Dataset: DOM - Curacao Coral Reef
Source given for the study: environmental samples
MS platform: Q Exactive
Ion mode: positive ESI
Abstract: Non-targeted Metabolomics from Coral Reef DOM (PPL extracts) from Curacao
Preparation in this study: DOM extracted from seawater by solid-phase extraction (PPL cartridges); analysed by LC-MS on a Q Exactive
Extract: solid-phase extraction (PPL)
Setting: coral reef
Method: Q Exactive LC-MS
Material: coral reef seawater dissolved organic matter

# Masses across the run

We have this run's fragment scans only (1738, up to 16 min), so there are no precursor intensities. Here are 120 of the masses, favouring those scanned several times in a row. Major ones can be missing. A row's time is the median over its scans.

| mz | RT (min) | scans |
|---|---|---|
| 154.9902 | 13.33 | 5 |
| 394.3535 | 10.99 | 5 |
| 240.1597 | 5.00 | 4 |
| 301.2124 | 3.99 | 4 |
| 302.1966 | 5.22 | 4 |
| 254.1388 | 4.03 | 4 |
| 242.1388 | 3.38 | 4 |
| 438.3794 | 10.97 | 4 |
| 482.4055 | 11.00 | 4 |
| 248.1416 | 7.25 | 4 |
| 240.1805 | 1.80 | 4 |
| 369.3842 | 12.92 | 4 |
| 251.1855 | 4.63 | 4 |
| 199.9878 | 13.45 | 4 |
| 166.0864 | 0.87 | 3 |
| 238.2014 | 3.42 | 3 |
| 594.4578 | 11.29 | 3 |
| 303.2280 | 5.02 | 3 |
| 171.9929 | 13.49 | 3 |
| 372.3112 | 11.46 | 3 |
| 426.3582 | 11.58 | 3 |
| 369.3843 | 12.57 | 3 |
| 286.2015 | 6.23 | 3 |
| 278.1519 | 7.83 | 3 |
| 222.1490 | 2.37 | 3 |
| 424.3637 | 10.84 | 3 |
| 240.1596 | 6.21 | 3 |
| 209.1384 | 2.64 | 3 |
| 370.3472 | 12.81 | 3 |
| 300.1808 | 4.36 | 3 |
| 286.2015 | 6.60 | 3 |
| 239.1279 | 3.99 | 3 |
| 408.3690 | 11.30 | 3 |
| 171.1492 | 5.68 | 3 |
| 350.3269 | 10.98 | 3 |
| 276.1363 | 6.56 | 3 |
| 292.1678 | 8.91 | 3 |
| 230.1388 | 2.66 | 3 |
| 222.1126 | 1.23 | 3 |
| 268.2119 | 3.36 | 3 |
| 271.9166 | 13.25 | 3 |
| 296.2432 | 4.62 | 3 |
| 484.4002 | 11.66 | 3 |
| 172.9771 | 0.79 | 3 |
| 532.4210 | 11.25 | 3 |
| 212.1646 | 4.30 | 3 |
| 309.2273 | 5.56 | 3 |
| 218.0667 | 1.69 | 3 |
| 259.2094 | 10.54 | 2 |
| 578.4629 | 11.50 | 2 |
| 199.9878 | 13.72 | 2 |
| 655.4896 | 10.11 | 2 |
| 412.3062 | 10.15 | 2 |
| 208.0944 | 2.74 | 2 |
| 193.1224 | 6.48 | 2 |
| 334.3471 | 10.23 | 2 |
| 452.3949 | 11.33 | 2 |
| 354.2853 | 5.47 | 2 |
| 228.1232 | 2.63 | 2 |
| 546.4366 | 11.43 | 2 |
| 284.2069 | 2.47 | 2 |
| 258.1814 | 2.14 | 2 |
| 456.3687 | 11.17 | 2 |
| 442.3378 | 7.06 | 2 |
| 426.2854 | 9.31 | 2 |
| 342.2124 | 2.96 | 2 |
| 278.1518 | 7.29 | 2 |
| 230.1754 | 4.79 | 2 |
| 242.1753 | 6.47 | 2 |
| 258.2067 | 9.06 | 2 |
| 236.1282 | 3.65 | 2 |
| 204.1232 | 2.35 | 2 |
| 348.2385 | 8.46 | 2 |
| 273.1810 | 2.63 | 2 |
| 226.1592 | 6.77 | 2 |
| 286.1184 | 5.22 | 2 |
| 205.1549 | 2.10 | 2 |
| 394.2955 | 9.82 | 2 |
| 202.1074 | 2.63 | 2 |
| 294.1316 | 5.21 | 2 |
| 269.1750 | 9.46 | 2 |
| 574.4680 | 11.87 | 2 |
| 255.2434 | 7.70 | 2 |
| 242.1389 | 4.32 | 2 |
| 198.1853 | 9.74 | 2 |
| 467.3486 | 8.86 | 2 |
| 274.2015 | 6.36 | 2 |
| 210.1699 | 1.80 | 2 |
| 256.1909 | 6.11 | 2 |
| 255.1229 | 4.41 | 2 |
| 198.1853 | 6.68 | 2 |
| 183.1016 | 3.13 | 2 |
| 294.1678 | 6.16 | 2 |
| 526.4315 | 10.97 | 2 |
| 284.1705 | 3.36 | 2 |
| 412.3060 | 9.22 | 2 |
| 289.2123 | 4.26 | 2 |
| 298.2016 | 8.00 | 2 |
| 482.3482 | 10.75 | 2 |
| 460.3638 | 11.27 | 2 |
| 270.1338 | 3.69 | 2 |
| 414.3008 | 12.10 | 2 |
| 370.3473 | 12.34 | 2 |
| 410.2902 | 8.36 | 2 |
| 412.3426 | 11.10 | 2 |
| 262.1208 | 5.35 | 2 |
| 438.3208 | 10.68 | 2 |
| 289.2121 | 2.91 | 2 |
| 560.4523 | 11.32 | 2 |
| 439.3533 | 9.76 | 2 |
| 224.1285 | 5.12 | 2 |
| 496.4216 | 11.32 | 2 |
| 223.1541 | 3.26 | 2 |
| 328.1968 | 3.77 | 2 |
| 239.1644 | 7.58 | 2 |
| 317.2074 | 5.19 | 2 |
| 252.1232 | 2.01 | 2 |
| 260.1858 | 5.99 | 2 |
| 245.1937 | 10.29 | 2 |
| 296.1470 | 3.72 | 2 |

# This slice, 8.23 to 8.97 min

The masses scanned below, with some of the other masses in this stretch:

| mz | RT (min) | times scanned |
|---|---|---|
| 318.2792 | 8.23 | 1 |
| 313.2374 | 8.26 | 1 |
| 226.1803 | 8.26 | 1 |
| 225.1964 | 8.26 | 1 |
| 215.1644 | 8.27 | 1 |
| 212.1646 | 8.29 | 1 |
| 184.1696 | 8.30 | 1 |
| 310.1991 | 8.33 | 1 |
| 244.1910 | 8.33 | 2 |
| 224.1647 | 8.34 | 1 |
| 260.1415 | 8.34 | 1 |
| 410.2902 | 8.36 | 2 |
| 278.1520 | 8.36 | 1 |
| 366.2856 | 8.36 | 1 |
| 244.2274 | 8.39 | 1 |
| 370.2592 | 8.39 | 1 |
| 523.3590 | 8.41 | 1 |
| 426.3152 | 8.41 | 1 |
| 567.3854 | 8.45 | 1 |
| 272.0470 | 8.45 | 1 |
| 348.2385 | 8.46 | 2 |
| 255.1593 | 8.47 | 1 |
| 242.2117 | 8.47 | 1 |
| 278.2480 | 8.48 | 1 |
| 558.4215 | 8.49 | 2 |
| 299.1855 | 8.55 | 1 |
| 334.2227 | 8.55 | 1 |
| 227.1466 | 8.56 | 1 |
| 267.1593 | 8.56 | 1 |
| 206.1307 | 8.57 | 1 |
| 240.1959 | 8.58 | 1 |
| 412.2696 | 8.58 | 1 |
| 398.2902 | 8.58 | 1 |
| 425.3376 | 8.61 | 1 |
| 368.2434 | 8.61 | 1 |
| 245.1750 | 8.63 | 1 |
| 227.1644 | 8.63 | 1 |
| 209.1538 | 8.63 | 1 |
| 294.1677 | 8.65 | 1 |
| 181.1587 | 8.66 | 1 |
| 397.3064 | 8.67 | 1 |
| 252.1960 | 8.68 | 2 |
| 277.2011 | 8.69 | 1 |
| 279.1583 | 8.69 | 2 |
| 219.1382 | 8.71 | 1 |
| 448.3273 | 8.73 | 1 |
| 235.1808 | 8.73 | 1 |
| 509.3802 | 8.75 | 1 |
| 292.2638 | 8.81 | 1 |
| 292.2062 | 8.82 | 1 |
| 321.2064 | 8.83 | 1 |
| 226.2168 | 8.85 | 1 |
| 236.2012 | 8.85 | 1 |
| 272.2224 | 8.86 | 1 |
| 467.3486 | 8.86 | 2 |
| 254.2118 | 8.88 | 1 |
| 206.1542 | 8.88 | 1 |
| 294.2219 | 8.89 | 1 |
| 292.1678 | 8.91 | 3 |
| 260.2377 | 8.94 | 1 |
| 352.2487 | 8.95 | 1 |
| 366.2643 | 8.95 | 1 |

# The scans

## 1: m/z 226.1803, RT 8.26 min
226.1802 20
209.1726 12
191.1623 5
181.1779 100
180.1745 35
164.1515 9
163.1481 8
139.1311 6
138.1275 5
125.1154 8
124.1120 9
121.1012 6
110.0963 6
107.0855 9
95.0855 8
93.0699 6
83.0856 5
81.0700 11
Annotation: Ion formula C13H24NO2+; adduct and structure open. Much of the strong signal is not assigned to this ion.

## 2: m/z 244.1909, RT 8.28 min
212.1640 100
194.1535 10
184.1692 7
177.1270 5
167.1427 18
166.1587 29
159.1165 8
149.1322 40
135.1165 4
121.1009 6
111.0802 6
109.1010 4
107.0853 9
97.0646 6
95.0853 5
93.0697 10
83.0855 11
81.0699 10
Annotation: Ion C13H26NO3+, likely [M+H]+ of C13H25NO3; structure open.
Peak assignments:
  81.0699 C6H9+
  83.0855 C6H11+
  93.0697 C7H9+
  95.0853 C7H11+
  97.0646 C6H9O+
  107.0853 C8H11+
  111.0802 C7H11O+
  149.1322 C11H17+
  159.1165 C12H15+
  166.1587 C11H20N+
  167.1427 C11H19O+
  177.1270 C12H17O+
  184.1692 C11H22NO+
  194.1535 C12H20NO+
  212.1640 C12H22NO2+

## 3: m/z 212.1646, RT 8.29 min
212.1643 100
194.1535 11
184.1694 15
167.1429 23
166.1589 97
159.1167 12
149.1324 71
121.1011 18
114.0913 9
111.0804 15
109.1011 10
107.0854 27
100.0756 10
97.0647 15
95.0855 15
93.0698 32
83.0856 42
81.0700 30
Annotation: Ion formula C12H22NO2+; adduct and structure open.
Peak assignments:
  81.0700 C6H9+
  83.0856 C6H11+
  93.0698 C7H9+
  95.0855 C7H11+
  97.0647 C6H9O+
  100.0756 C5H10NO+
  107.0854 C8H11+
  109.1011 C8H13+
  111.0804 C7H11O+
  114.0913 C6H12NO+
  149.1324 C11H17+
  159.1167 C12H15+
  166.1589 C11H20N+
  167.1429 C11H19O+
  184.1694 C11H22NO+
  194.1535 C12H20NO+
  212.1643 C12H22NO2+ (precursor)

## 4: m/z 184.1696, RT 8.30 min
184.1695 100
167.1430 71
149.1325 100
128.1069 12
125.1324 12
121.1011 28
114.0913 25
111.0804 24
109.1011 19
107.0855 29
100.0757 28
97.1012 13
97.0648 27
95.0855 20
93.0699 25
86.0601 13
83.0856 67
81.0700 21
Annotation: Ion formula C11H22NO+; adduct and structure open.
Chance of each structure for C11H23NO2 [M+H-H2O]+:
  3-hydroxyundecanamide, CCCCCCCCC(O)CC(N)=O, p=5%
  something else, p=95%
Peak assignments:
  81.0700 C6H9+
  83.0856 C6H11+
  86.0601 C4H8NO+
  93.0699 C7H9+
  95.0855 C7H11+
  97.0648 C6H9O+
  97.1012 C7H13+
  100.0757 C5H10NO+
  107.0855 C8H11+
  109.1011 C8H13+
  111.0804 C7H11O+
  114.0913 C6H12NO+
  125.1324 C9H17+
  128.1069 C7H14NO+
  149.1325 C11H17+
  167.1430 C11H19O+
  184.1695 C11H22NO+ (precursor)

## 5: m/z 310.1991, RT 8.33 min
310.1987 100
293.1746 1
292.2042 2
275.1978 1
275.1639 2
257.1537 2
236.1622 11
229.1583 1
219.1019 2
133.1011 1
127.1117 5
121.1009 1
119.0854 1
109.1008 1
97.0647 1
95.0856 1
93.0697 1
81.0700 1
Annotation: Tentative composition C15H29NNaO4+. This ion alone may not settle the call.
Peak assignments:
  81.0700 C6H9+
  93.0697 C7H9+
  95.0856 C7H11+
  97.0647 C6H9O+
  109.1008 C8H13+
  119.0854 C9H11+
  127.1117 C8H15O+
  133.1011 C10H13+
  236.1622 C12H23NNaO2+
  310.1987 C15H29NNaO4+ (precursor)

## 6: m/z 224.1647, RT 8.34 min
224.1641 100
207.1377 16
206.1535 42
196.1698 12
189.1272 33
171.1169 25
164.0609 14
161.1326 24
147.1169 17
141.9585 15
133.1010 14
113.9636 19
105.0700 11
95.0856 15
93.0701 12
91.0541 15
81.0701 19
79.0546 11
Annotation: Ion formula C13H22NO2+; adduct and structure open.
Peak assignments:
  79.0546 C6H7+
  81.0701 C6H9+
  91.0541 C7H7+
  93.0701 C7H9+
  95.0856 C7H11+
  105.0700 C8H9+
  133.1010 C10H13+
  147.1169 C11H15+
  161.1326 C12H17+
  171.1169 C13H15+
  189.1272 C13H17O+
  196.1698 C12H22NO+
  206.1535 C13H20NO+
  207.1377 C13H19O2+
  224.1641 C13H22NO2+ (precursor)

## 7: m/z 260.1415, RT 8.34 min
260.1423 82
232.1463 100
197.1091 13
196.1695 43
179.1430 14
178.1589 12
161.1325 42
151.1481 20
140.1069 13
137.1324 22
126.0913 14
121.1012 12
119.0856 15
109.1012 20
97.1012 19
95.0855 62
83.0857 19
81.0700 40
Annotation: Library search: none. Ranked ion formulas (unconfirmed): C12H23NO3P+ 0.68; C13H23ClNO2+ 0.26. Top candidate: [M+H]+ of C12H22NO3P. Under C12H23NO3P+: fragment formulas: 178.1589 C12H20N+, 161.1325 C12H17+, 151.1481 C11H19+, 137.1324 C10H17+, 119.0856 C9H11+, 109.1012 C8H13+, 97.1012 C7H13+, 95.0855 C7H11+, 83.0857 C6H11+, 81.0700 C6H9+. Mass differences fit CO to 232.1463.

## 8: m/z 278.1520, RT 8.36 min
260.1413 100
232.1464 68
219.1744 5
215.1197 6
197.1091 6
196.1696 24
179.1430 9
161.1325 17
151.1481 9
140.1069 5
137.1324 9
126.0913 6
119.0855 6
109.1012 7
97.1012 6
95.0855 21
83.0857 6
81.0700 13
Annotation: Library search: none. Ranked ion formulas (unconfirmed): C12H25NO4P+ 0.66; C13H25ClNO3+ 0.29. Top candidate: [M+H]+ of C12H24NO4P. Under C12H25NO4P+: assigned product ions: 260.1413 C12H23NO3P+, 196.1696 C12H22NO+, 179.1430 C12H19O+, 151.1481 C11H19+, 140.1069 C8H14NO+, 137.1324 C10H17+, 126.0913 C7H12NO+, 119.0855 C9H11+, 109.1012 C8H13+, 97.1012 C7H13+, 95.0855 C7H11+, 83.0857 C6H11+, 81.0700 C6H9+. Mass differences fit H2O to 260.1413, CH2O2 to 232.1464.

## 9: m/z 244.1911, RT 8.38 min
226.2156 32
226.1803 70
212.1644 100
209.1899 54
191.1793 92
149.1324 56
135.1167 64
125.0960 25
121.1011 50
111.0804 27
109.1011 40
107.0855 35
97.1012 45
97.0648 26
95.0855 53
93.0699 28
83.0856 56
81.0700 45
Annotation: Ion C13H26NO3+, likely [M+H]+ of C13H25NO3; structure open.
Peak assignments:
  81.0700 C6H9+
  83.0856 C6H11+
  93.0699 C7H9+
  95.0855 C7H11+
  97.0648 C6H9O+
  97.1012 C7H13+
  107.0855 C8H11+
  109.1011 C8H13+
  111.0804 C7H11O+
  125.0960 C8H13O+
  135.1167 C10H15+
  149.1324 C11H17+
  212.1644 C12H22NO2+
  226.1803 C13H24NO2+

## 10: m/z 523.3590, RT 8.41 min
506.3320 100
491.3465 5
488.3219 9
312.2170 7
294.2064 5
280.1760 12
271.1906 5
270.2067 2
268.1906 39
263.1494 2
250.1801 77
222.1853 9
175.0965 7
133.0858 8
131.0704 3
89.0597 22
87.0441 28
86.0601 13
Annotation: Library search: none. Ranked ion formulas (unconfirmed): C25H51N2O9+ 0.86. Under C25H51N2O9+: peaks explained: 506.3320 C25H48NO9+, 488.3219 C25H46NO8+, 280.1760 C12H26NO6+, 271.1906 C15H27O4+, 268.1906 C15H26NO3+, 250.1801 C15H24NO2+, 222.1853 C14H24NO+, 175.0965 C8H15O4+, 133.0858 C6H13O3+, 89.0597 C4H9O2+, 87.0441 C4H7O2+, 86.0601 C4H8NO+. Mass differences fit NH3 to 506.3320.

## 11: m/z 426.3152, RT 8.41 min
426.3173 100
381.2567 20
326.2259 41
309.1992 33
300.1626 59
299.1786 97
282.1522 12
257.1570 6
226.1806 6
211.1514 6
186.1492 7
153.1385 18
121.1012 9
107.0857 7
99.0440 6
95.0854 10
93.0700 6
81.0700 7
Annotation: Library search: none. Formula: undetermined. Mass differences fit C2H7N to 381.2567. Fragments with one fitting formula: 153.1385 C9H17N2+, 107.0857 C8H11+, 99.0440 C5H7O2+, 95.0854 C7H11+, 93.0700 C7H9+, 81.0700 C6H9+.

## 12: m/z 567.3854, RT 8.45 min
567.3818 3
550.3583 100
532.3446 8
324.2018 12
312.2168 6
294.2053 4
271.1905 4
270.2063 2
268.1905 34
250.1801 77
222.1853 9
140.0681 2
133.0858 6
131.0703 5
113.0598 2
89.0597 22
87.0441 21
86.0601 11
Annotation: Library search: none. Ranked ion formulas (unconfirmed): C27H55N2O10+ 0.81. Under C27H55N2O10+: assigned product ions: 550.3583 C27H52NO10+, 324.2018 C14H30NO7+, 271.1905 C15H27O4+, 268.1905 C15H26NO3+, 250.1801 C15H24NO2+, 222.1853 C14H24NO+, 133.0858 C6H13O3+, 131.0703 C6H11O3+, 89.0597 C4H9O2+, 87.0441 C4H7O2+, 86.0601 C4H8NO+. Mass differences fit NH3 to 550.3583.

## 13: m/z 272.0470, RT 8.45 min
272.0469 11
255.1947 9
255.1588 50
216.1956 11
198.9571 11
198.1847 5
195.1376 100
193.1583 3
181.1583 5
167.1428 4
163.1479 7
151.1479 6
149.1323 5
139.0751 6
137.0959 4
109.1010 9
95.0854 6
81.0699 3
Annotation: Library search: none. Formula: undetermined.

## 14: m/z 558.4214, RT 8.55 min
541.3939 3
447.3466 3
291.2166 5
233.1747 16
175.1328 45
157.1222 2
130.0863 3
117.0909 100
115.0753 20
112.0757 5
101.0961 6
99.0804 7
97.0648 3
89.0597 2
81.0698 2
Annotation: [M+NH4]+ of C27H56O10; best candidate, uncertain: PPG (9), CC(O)COC(C)COC(C)COC(C)COC(C)COC(C)COC(C)COC(C)COC(C)CO. Class: Organooxygen compounds.
Chance of each structure for C27H56O10 [M+NH4]+:
  PPG (9), CC(O)COC(C)COC(C)COC(C)COC(C)COC(C)COC(C)COC(C)COC(C)CO, p=67%
  something else, p=33%
Peak assignments:
  99.0804 C6H11O+
  101.0961 C6H13O+
  115.0753 C6H11O2+
  117.0909 C6H13O2+
  175.1328 C9H19O3+
  233.1747 C12H25O4+
  291.2166 C15H31O5+

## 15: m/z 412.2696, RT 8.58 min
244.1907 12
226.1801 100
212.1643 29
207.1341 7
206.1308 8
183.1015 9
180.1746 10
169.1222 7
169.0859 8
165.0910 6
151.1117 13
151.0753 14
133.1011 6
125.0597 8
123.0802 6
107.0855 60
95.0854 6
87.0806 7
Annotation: Ion formula C22H38NO6+; adduct and structure open. A better scan would help confirm this.
Peak assignments:
  87.0806 C5H11O+
  95.0854 C7H11+
  107.0855 C8H11+
  123.0802 C8H11O+
  125.0597 C7H9O2+
  133.1011 C10H13+
  151.0753 C9H11O2+
  151.1117 C10H15O+
  165.0910 C10H13O2+
  169.0859 C9H13O3+
  169.1222 C10H17O2+
  180.1746 C12H22N+
  183.1015 C10H15O3+
  212.1643 C12H22NO2+
  226.1801 C13H24NO2+
  244.1907 C13H26NO3+

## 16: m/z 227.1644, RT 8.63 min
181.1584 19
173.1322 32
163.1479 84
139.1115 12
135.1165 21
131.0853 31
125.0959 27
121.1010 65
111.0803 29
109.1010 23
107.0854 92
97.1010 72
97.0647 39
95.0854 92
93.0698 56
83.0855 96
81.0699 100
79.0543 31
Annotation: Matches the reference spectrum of Brassylic acid. Formula C13H24O4, ion [M+H-H2O]+, structure C(CCCCCCCCC(=O)O)CCC(=O)O. Shorthand FA 13:1;O2. Branching and double-bond position are not determined by this spectrum.
Peak assignments:
  79.0543 C6H7+
  81.0699 C6H9+
  83.0855 C6H11+
  93.0698 C7H9+
  95.0854 C7H11+
  97.0647 C6H9O+
  97.1010 C7H13+
  107.0854 C8H11+
  109.1010 C8H13+
  111.0803 C7H11O+
  125.0959 C8H13O+
  131.0853 C10H11+
  135.1165 C10H15+
  139.1115 C9H15O+
  163.1479 C12H19+
  173.1322 C13H17+
  181.1584 C12H21O+

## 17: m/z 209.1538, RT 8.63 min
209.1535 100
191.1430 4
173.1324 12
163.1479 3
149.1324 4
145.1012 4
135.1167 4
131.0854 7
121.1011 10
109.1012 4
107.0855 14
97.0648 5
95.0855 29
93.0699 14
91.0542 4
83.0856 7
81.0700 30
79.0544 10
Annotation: Elutes with scan 16, and the two masses fit one molecule, C13H24O4, as [M+H-H2O]+ there and [M+H-2H2O]+ here. That would make the ion C13H21O2+.
Peak assignments:
  79.0544 C6H7+
  81.0700 C6H9+
  83.0856 C6H11+
  91.0542 C7H7+
  93.0699 C7H9+
  95.0855 C7H11+
  97.0648 C6H9O+
  107.0855 C8H11+
  109.1012 C8H13+
  131.0854 C10H11+
  135.1167 C10H15+
  145.1012 C11H13+
  149.1324 C11H17+
  163.1479 C12H19+
  173.1324 C13H17+
  191.1430 C13H19O+
  209.1535 C13H21O2+ (precursor)

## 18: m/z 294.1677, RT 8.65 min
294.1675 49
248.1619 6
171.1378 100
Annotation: Tentative composition C14H25NNaO4+. This ion alone may not settle the call.
Peak assignments:
  171.1378 C10H19O2+
  248.1619 C13H23NNaO2+
  294.1675 C14H25NNaO4+ (precursor)

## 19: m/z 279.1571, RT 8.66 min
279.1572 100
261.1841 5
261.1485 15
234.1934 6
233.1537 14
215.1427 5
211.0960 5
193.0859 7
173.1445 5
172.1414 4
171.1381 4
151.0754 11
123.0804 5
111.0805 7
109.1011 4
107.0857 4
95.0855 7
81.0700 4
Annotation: Ion formula C14H24NaO4+; adduct and structure open. This ion alone may not settle the call.
Peak assignments:
  81.0700 C6H9+
  95.0855 C7H11+
  107.0857 C8H11+
  109.1011 C8H13+
  111.0805 C7H11O+
  123.0804 C8H11O+
  151.0754 C9H11O2+
  171.1381 C10H19O2+
  279.1572 C14H24NaO4+ (precursor)

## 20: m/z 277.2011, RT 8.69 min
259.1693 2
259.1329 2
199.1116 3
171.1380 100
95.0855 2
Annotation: Ion C14H29O5+, likely [M+H]+ of C14H28O5; structure open.
Chance of each structure for C14H28O5 [M+H]+:
  2-[2-(2-hydroxyethoxy)ethoxy]ethyl 2-ethylhexanoate, CCCCC(CC)C(=O)OCCOCCOCCO, p=38%
  2-[2-(2-hydroxyethoxy)ethoxy]ethyl octanoate, CCCCCCCC(=O)OCCOCCOCCO, p=21%
  2-[2-(2-hydroxyethoxy)ethoxy]ethyl 6-methylheptanoate, CC(C)CCCCC(=O)OCCOCCOCCO, p=7%
  something else, p=34%
Peak assignments:
  171.1380 C10H19O2+

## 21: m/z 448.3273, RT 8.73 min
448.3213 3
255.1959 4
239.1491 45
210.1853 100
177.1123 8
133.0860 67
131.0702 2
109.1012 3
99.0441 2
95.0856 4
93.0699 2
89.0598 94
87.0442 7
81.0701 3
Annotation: Tentative composition C23H46NO7+.
Peak assignments:
  87.0442 C4H7O2+
  89.0598 C4H9O2+
  133.0860 C6H13O3+
  177.1123 C8H17O4+
  210.1853 C13H24NO+
  239.1491 C10H23O6+
  255.1959 C15H27O3+

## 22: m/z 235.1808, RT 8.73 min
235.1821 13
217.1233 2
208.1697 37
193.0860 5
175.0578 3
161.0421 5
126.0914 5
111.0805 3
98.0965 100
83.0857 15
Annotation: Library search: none. Ranked ion formulas (unconfirmed): C14H23N2O+ 0.88. Top candidate: [M+H]+ of C14H22N2O. Under C14H23N2O+: assigned ions: 208.1697 C13H22NO+, 126.0914 C7H12NO+, 98.0965 C6H12N+, 83.0857 C6H11+. Mass differences fit HCN to 208.1697.

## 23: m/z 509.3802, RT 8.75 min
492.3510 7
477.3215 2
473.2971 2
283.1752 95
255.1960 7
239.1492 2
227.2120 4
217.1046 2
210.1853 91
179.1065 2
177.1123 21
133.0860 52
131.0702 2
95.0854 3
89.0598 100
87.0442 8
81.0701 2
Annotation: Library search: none. Ranked ion formulas (unconfirmed): C25H53N2O8+ 0.37. Fragments with one fitting formula: 133.0860 C6H13O3+, 89.0598 C4H9O2+, 87.0442 C4H7O2+. Commonly read as 133.0860 (polyethylene glycol unit), 89.0598 (polyethylene glycol unit), though other structures fit.

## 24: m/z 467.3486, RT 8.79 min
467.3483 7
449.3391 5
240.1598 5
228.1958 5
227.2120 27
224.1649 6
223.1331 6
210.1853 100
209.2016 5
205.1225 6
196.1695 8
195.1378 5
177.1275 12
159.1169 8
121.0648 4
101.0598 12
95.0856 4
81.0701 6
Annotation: Ion C26H47N2O5+, likely [M+H]+ of C26H46N2O5; structure open.
Peak assignments:
  81.0701 C6H9+
  95.0856 C7H11+
  101.0598 C5H9O2+
  121.0648 C8H9O+
  159.1169 C12H15+
  177.1275 C12H17O+
  195.1378 C12H19O2+
  196.1695 C12H22NO+
  205.1225 C13H17O2+
  209.2016 C13H25N2+
  210.1853 C13H24NO+
  223.1331 C13H19O3+
  224.1649 C13H22NO2+
  227.2120 C13H27N2O+
  228.1958 C13H26NO2+
  240.1598 C13H22NO3+
  467.3483 C26H47N2O5+ (precursor)

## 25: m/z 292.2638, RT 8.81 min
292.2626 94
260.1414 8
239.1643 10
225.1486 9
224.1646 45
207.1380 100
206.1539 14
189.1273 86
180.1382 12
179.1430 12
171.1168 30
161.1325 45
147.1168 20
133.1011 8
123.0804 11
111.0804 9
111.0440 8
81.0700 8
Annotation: Ion formula C19H34NO+; adduct and structure open. A better scan would help confirm this.

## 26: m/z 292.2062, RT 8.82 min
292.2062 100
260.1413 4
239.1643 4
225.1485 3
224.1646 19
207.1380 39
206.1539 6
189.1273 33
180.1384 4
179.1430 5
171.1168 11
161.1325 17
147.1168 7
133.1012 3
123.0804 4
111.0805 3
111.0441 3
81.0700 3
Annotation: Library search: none. Formula: undetermined. Fragments with one fitting formula: 171.1168 C13H15+, 161.1325 C12H17+, 147.1168 C11H15+, 133.1012 C10H13+, 81.0700 C6H9+.

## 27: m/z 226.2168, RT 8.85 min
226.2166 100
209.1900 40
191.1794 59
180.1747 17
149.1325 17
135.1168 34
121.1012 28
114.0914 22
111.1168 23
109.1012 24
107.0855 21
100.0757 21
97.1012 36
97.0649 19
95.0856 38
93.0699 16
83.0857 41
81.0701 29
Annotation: Ion formula C14H28NO+; adduct and structure open.
Peak assignments:
  81.0701 C6H9+
  83.0857 C6H11+
  93.0699 C7H9+
  95.0856 C7H11+
  97.0649 C6H9O+
  97.1012 C7H13+
  100.0757 C5H10NO+
  107.0855 C8H11+
  109.1012 C8H13+
  111.1168 C8H15+
  114.0914 C6H12NO+
  149.1325 C11H17+
  180.1747 C12H22N+
  191.1794 C14H23+
  209.1900 C14H25O+
  226.2166 C14H28NO+ (precursor)

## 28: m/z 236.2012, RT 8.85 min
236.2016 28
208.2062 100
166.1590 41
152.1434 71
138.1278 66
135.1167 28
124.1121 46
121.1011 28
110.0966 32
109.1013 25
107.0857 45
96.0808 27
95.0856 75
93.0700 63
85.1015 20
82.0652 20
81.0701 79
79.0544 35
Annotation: Ion formula C15H26NO+; adduct and structure open.
Peak assignments:
  79.0544 C6H7+
  81.0701 C6H9+
  82.0652 C5H8N+
  85.1015 C6H13+
  93.0700 C7H9+
  95.0856 C7H11+
  96.0808 C6H10N+
  107.0857 C8H11+
  109.1013 C8H13+
  110.0966 C7H12N+
  124.1121 C8H14N+
  135.1167 C10H15+
  138.1278 C9H16N+
  152.1434 C10H18N+
  166.1590 C11H20N+
  208.2062 C14H26N+
  236.2016 C15H26NO+ (precursor)

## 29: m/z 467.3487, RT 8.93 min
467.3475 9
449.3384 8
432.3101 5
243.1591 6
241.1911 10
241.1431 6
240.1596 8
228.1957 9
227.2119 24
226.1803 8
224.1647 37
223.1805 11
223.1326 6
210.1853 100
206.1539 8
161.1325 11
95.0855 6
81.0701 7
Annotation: Ion C26H47N2O5+, likely [M+H]+ of C26H46N2O5; structure open.
Peak assignments:
  81.0701 C6H9+
  95.0855 C7H11+
  161.1325 C12H17+
  206.1539 C13H20NO+
  210.1853 C13H24NO+
  223.1326 C13H19O3+
  223.1805 C13H23N2O+
  224.1647 C13H22NO2+
  226.1803 C13H24NO2+
  227.2119 C13H27N2O+
  228.1957 C13H26NO2+
  240.1596 C13H22NO3+
  241.1431 C13H21O4+
  241.1911 C13H25N2O2+
  243.1591 C13H23O4+
  432.3101 C26H42NO4+
  449.3384 C26H45N2O4+
  467.3475 C26H47N2O5+ (precursor)

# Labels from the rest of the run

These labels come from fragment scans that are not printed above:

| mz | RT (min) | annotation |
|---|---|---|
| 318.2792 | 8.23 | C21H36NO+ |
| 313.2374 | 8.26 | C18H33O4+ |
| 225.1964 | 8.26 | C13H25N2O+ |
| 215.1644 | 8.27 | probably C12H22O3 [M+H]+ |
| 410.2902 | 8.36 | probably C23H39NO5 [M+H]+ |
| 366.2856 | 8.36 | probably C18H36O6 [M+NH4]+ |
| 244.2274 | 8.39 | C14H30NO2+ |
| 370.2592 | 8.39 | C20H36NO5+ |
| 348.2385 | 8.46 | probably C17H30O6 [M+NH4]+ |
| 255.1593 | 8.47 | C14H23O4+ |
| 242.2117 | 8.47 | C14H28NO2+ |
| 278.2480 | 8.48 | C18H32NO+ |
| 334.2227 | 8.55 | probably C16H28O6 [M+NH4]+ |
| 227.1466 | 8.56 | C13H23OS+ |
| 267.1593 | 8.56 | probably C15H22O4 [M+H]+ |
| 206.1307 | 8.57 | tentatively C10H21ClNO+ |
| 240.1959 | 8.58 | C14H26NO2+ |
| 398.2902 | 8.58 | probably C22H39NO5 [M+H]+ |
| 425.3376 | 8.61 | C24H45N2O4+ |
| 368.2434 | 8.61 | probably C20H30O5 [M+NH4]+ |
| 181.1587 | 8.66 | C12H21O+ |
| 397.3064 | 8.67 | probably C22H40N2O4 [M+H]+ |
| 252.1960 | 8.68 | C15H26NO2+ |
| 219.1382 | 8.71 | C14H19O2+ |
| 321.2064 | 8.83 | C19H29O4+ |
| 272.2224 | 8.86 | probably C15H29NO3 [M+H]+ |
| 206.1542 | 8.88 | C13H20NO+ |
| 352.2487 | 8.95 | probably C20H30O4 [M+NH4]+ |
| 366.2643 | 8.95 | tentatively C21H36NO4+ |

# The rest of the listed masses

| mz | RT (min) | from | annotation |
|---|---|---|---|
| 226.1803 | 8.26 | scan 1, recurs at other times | probably C13H24NO2+ (the spectrum may be mixed) (perhaps background, or a peak's tail) |
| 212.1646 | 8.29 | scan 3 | C12H22NO2+ |
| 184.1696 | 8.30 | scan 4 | C11H22NO+ |
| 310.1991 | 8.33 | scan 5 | tentatively C15H29NNaO4+ |
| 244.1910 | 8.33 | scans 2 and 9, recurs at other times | probably C13H25NO3 [M+H]+ (perhaps background, or a peak's tail) |
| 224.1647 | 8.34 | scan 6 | C13H22NO2+ |
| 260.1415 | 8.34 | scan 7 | unknown |
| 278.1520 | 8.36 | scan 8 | unknown |
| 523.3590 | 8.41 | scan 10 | unknown |
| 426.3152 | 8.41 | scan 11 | unknown |
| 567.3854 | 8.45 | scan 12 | unknown |
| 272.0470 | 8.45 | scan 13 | unknown |
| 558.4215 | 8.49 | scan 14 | tentatively PPG (9), C27H56O10 [M+NH4]+, usually a lab contaminant |
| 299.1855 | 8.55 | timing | probably [M+H-H2O]+ of the molecule that gives 334.2227 (C16H28O6) |
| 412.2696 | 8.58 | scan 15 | probably C22H38NO6+ |
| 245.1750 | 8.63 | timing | probably [M+H]+ of the molecule that gives 227.1644 (putatively Brassylic acid or an isomer), usually a lab contaminant |
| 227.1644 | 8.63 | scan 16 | putatively Brassylic acid or an isomer, C13H24O4 [M+H-H2O]+, usually a lab contaminant |
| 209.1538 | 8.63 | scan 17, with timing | probably [M+H-2H2O]+ of the molecule that gives 227.1644 (putatively Brassylic acid or an isomer), usually a lab contaminant |
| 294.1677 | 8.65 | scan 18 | tentatively C14H25NNaO4+ |
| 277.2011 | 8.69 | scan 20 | probably C14H28O5 [M+H]+ |
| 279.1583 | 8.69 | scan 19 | probably C14H24NaO4+ |
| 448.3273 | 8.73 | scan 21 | tentatively C23H46NO7+ |
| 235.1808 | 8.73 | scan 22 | unknown |
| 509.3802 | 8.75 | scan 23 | unknown |
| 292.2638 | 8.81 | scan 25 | probably C19H34NO+ |
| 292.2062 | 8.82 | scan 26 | unknown |
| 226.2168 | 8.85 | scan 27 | C14H28NO+ |
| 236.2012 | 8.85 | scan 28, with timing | probably [M+H-2H2O]+ of the molecule that gives 272.2224 (C15H29NO3) |
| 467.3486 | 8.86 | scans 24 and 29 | probably C26H46N2O5 [M+H]+ |
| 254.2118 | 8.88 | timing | probably [M+H-H2O]+ of the molecule that gives 272.2224 (C15H29NO3) |
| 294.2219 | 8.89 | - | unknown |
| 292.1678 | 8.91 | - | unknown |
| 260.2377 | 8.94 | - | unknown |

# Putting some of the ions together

- At 8.55 min, 2 masses probably come from one molecule, C16H28O6: 334.2227 [M+NH4]+ and 299.1855 [M+H-H2O]+.
- At 8.63 min, 3 masses probably come from one molecule, putatively Brassylic acid or an isomer (C13H24O4), usually a lab contaminant: 227.1644 [M+H-H2O]+, 245.1750 [M+H]+ and 209.1538 [M+H-2H2O]+.
- At 8.86 min, 3 masses probably come from one molecule, C15H29NO3: 272.2224 [M+H]+, 254.2118 [M+H-H2O]+ and 236.2012 [M+H-2H2O]+.